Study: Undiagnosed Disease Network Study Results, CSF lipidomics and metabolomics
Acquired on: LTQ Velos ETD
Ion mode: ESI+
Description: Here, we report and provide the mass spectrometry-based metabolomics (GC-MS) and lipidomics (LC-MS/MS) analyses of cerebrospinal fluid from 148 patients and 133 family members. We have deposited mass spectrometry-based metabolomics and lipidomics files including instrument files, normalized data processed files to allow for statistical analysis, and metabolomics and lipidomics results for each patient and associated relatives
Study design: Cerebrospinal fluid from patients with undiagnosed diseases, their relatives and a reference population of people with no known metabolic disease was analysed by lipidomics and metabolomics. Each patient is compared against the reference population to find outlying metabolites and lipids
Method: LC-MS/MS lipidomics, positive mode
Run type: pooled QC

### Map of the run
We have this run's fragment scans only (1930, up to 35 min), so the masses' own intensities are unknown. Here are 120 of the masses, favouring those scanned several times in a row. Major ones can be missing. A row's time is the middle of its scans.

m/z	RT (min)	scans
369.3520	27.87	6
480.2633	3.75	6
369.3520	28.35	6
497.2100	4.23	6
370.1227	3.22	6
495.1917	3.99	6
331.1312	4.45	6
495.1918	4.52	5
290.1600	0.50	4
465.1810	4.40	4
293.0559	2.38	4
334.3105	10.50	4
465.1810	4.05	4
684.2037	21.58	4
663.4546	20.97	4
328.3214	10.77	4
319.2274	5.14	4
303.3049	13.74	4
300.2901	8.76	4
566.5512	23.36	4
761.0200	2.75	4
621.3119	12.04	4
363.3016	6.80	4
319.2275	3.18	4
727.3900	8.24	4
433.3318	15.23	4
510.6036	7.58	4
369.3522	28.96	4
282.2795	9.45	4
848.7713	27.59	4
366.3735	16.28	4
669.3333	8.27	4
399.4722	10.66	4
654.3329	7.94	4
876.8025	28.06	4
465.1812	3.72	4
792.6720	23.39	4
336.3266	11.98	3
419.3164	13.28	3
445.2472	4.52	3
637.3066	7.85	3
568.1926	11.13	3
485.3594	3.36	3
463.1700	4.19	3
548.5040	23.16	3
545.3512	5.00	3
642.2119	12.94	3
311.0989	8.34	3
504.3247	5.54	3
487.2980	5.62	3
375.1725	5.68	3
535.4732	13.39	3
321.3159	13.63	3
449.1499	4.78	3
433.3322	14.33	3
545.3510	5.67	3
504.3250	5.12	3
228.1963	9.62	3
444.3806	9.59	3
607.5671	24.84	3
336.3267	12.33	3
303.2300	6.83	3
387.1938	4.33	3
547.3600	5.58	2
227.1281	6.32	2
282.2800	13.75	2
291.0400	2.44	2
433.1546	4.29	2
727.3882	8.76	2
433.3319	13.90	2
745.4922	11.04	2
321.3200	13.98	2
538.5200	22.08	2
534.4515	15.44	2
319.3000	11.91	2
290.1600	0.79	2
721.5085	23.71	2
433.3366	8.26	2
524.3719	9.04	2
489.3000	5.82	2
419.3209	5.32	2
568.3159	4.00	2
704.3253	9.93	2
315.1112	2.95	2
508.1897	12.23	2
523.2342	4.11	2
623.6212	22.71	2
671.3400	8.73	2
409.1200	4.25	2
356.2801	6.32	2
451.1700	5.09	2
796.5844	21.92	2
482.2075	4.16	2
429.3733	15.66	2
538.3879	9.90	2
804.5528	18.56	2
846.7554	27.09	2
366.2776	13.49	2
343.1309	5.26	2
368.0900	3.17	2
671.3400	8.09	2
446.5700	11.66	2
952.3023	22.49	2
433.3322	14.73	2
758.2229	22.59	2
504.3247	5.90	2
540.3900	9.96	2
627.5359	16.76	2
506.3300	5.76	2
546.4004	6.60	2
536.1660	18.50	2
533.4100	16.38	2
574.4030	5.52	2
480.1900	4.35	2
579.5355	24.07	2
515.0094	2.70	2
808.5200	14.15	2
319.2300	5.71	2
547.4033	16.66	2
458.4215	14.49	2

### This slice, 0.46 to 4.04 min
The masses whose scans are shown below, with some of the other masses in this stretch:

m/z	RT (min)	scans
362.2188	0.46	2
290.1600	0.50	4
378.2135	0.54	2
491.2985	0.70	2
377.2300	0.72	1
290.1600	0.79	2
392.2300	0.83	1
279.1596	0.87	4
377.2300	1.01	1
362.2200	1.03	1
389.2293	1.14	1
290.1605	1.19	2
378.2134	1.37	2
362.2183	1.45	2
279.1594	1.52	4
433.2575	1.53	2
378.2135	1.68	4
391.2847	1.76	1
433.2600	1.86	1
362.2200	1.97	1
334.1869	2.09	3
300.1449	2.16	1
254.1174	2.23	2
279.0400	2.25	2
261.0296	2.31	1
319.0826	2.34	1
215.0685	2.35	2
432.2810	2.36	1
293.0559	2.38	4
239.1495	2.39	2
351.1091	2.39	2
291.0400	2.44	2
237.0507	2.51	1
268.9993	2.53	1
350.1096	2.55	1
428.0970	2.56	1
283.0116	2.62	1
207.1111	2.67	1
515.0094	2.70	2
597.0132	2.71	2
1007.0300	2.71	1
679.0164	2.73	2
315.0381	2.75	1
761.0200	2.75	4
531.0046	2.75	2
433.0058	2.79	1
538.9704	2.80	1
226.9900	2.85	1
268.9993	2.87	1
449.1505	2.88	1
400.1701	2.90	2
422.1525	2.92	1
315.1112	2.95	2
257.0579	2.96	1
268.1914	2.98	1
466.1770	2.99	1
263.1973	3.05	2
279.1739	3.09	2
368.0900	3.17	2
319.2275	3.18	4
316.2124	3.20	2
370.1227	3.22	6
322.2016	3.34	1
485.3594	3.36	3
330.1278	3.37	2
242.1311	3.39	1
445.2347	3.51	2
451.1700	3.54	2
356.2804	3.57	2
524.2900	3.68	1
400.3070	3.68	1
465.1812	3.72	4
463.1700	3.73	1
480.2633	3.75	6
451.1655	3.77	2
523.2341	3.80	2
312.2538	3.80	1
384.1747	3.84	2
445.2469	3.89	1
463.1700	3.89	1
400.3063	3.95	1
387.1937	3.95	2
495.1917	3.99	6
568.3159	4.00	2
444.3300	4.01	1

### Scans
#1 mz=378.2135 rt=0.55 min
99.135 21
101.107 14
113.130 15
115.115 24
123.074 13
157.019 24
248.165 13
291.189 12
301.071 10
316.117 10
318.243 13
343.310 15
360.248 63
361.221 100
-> Tentative composition C17H32NO8+. A better scan would help confirm this. Much of the strong signal is not assigned to this ion.

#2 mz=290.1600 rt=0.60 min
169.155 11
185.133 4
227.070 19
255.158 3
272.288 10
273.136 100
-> The ion is C13H24NO6+. A better scan would help confirm this.

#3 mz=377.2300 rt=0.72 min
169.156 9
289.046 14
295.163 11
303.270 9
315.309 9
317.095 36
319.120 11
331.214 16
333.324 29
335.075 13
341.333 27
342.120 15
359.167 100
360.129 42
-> Tentative composition C20H34NaO5+. A better scan would help confirm this. Much of the strong signal is not assigned to this ion.

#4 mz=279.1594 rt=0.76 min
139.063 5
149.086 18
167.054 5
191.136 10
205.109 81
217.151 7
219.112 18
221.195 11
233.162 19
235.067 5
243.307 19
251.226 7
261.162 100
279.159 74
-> The ion is C16H23O4+. A better scan would help confirm this. Much of the strong signal is not assigned to this ion.

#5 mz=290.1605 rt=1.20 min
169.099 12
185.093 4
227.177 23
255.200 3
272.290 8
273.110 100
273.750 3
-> The ion is C13H24NO6+. A better scan would help confirm this. Much of the strong signal is not assigned to this ion.

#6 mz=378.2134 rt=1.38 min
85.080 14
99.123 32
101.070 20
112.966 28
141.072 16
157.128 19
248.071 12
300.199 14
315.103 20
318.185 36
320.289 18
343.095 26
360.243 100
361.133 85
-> Tentative composition C17H32NO8+. A better scan would help confirm this. Much of the strong signal is not assigned to this ion.

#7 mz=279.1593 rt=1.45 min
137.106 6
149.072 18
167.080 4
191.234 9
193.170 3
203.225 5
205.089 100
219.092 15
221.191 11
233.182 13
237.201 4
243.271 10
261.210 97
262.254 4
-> Tentative composition C16H23O4+. A better scan would help confirm this. Much of the strong signal is not assigned to this ion.

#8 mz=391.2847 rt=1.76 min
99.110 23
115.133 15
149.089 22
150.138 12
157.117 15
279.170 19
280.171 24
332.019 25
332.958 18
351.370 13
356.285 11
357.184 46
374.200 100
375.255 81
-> Tentative composition C24H39O4+. Much of the strong signal is not assigned to this ion.

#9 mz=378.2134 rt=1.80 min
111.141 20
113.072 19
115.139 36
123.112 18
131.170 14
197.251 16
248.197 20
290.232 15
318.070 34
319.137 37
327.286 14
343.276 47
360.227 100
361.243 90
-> Tentative composition C18H28N5O4+. A better scan would help confirm this. Much of the strong signal is not assigned to this ion.

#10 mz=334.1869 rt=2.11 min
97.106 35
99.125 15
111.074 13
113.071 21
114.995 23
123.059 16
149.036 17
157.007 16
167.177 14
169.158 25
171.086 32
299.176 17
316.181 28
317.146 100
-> The ion is C15H28NO7+. A better scan would help confirm this. Much of the strong signal is not assigned to this ion.

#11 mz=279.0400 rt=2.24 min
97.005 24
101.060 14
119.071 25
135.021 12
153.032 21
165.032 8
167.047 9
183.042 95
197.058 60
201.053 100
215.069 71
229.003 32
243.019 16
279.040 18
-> Formula candidates: C6H17O8P2+ 0.61. Top candidate: [M+H]+ of C6H16O8P2. Under C6H17O8P2+: assigned ions: 243.019 C6H13O6P2+, 229.003 C5H11O6P2+, 197.058 C6H14O5P+, 183.042 C5H12O5P+, 167.047 C5H12O4P+, 165.032 C5H10O4P+, 153.032 C4H10O4P+, 135.021 C4H8O3P+, 119.071 C5H11O3+, 101.060 C5H9O2+, 97.005 CH6O3P+. Precursor loses 2 H2O to 243.019.

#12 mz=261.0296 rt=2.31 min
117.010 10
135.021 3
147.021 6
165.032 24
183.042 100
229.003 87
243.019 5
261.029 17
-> Likely metal adduct ion. Confidence 0.72.

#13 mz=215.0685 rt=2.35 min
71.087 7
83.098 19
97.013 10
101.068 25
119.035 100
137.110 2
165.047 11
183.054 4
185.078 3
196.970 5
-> Tentative composition C11H12NaO3+. A better scan would help confirm this. Much of the strong signal is not assigned to this ion.

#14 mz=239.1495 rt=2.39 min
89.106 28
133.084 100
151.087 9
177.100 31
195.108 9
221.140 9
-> The ion is C10H23O6+. A better scan would help confirm this. Much of the strong signal is not assigned to this ion.

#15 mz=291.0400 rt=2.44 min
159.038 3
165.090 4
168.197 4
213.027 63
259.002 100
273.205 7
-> Formula candidates: C8H11N4O6S+ 0.16.

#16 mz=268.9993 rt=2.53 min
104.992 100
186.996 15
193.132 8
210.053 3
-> Reads as salt cluster ion (C6H9O6Na4+). A better scan would help confirm this. Confidence 0.95.

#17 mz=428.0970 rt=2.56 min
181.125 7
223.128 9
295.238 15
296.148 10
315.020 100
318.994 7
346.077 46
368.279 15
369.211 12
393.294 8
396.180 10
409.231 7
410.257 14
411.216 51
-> Tentative composition C21H23BrN3O2+. A better scan would help confirm this.

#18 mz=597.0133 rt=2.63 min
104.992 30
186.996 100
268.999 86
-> Reads as salt cluster ion (C14H21O14Na8+). Confidence 0.94.

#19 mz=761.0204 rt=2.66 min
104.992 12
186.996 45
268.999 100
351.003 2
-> Reads as salt cluster ion (C18H27O18Na10+). Confidence 0.85.

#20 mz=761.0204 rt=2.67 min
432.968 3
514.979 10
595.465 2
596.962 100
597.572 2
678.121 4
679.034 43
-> Reads as salt cluster ion (C18H27O18Na10+). A better scan would help confirm this. Confidence 0.84.

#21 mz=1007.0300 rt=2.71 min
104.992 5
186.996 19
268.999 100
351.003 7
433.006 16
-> Reads as salt cluster ion (C24H36O24Na13+). Confidence 0.54.

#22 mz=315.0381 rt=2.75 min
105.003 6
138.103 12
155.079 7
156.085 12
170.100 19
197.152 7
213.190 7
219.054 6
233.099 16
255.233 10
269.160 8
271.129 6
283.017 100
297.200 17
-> Tentative composition C7H18NaO8P2+. A better scan would help confirm this.

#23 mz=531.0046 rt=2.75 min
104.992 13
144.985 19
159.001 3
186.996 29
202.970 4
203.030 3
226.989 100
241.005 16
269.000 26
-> Likely inorganic or metal-containing ion. A better scan would help confirm this. Confidence 0.74.

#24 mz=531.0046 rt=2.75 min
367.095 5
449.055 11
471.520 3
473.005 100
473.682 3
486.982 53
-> Likely inorganic or metal-containing ion. A better scan would help confirm this. Confidence 0.72.

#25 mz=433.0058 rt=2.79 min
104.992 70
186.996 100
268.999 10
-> Reads as salt cluster ion (C10H15O10Na6+). Confidence 0.87.

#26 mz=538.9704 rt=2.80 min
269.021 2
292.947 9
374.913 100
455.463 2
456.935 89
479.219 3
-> Likely inorganic or metal-containing ion. A better scan would help confirm this. Confidence 0.78.

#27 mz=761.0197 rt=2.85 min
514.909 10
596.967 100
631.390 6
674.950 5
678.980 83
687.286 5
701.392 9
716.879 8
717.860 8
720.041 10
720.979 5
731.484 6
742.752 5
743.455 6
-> Reads as salt cluster ion (C18H27O18Na10+). A better scan would help confirm this. Confidence 0.84.

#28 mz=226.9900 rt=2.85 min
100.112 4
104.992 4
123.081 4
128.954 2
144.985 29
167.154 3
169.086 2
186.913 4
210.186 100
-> Likely inorganic or metal-containing ion. A better scan would help confirm this. Confidence 0.72.

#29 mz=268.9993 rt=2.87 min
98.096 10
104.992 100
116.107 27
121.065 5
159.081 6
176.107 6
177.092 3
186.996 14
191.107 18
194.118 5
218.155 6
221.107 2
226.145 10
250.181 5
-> Reads as salt cluster ion (C6H9O6Na4+). Confidence 0.96.

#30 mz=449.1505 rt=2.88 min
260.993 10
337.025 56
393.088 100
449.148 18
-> Formula candidates: C20H25N4O6S+ 0.13. Precursor loses C4H8 to 393.088.

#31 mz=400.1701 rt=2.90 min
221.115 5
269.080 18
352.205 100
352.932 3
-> Tentative composition C21H26N3O3S+.

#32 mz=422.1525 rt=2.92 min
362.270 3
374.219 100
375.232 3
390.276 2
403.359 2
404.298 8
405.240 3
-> Tentative composition C21H25N3NaO3S+. This ion alone may not settle the call.

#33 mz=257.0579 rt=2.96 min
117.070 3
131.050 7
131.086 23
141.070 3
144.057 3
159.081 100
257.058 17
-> Formula candidates: C11H14O5P+ 0.56; C12H14ClO4+ 0.33; C13H14KO3+ 0.11. Top candidate: [M+H]+ of C11H13O5P. Under C11H14O5P+: fragment formulas: 159.081 C11H11O+, 131.086 C10H11+, 131.050 C9H7O+. Precursor loses H3PO4 to 159.081.

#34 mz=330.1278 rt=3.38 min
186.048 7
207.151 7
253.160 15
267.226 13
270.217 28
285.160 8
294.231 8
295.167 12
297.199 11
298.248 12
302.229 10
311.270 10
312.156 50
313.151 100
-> The ion is C17H20N3O2S+. A better scan would help confirm this.

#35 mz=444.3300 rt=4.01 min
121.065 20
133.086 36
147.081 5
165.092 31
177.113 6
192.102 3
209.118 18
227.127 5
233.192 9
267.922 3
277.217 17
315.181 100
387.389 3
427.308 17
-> By mass alone: 165.092 C10H13O2+, 133.086 C6H13O3+, 121.065 C8H9O+. Often a marker: 133.086 (polyethylene glycol unit); isomers are possible.

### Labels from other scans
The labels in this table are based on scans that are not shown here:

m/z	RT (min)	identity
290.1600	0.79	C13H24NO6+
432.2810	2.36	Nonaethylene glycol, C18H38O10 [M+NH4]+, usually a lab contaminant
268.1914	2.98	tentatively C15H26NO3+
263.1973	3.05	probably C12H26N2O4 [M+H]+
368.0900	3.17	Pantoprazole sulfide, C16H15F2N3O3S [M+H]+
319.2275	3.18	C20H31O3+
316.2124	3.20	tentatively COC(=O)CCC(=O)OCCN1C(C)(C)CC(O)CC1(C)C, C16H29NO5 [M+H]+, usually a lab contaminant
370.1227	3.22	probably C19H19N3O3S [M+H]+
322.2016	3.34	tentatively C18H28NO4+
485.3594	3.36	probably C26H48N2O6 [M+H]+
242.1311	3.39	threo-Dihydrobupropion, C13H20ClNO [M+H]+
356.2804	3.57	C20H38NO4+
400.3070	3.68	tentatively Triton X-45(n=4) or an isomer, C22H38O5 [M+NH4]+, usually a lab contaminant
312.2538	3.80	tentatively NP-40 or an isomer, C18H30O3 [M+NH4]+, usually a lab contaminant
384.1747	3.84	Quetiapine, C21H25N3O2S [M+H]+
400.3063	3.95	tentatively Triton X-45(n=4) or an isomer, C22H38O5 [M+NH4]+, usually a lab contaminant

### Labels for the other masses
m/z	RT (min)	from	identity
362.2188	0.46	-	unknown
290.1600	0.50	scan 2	probably C13H24NO6+
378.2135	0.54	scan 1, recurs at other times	tentatively C17H32NO8+ (the spectrum may be mixed) (perhaps background, or a peak's tail)
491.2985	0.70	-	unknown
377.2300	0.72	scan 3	tentatively C20H34NaO5+ (the spectrum may be mixed)
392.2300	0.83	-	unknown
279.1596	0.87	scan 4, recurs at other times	probably C16H23O4+ (the spectrum may be mixed) (perhaps background, or a peak's tail)
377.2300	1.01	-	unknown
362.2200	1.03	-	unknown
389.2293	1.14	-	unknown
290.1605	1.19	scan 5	probably C13H24NO6+ (the spectrum may be mixed)
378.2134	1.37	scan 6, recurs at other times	tentatively C17H32NO8+ (the spectrum may be mixed) (perhaps background, or a peak's tail)
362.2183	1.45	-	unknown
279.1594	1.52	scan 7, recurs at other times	tentatively C16H23O4+ (the spectrum may be mixed) (perhaps background, or a peak's tail)
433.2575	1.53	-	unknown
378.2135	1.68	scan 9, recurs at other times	tentatively C18H28N5O4+ (the spectrum may be mixed) (perhaps background, or a peak's tail)
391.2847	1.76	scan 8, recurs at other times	tentatively C24H39O4+ (the spectrum may be mixed) (perhaps background, or a peak's tail)
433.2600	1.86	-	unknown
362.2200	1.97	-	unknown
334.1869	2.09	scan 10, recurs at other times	probably C15H28NO7+ (the spectrum may be mixed) (perhaps background, or a peak's tail)
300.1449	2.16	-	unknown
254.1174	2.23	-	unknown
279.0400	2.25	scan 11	unknown
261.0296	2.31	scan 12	probably a metal adduct ion
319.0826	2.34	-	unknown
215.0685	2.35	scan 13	tentatively C11H12NaO3+ (the spectrum may be mixed)
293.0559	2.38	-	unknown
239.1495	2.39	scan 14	probably C10H23O6+ (the spectrum may be mixed)
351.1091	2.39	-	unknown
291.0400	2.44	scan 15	unknown
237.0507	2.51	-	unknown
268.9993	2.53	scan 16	probably a salt cluster ion
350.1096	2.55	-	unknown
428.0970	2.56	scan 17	tentatively C21H23BrN3O2+
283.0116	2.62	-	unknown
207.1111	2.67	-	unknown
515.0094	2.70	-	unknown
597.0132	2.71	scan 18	probably a salt cluster ion
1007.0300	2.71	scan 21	probably a salt cluster ion
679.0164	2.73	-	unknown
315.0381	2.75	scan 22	tentatively C7H18NaO8P2+
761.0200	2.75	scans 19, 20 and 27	probably a salt cluster ion
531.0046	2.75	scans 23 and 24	probably an inorganic or metal-containing ion
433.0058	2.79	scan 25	probably a salt cluster ion
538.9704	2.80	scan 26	probably an inorganic or metal-containing ion
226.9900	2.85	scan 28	probably an inorganic or metal-containing ion
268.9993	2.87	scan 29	probably a salt cluster ion
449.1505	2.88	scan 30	unknown
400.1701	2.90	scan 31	tentatively C21H26N3O3S+
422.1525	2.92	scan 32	tentatively C21H25N3NaO3S+
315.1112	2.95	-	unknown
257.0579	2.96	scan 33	unknown
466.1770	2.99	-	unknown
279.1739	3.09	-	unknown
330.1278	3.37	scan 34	probably C17H20N3O2S+
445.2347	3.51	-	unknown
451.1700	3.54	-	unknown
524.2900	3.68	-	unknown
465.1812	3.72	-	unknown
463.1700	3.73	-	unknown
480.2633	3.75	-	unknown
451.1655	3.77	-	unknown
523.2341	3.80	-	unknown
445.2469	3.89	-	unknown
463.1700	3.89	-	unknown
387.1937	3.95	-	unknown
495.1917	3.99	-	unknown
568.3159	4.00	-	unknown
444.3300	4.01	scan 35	unknown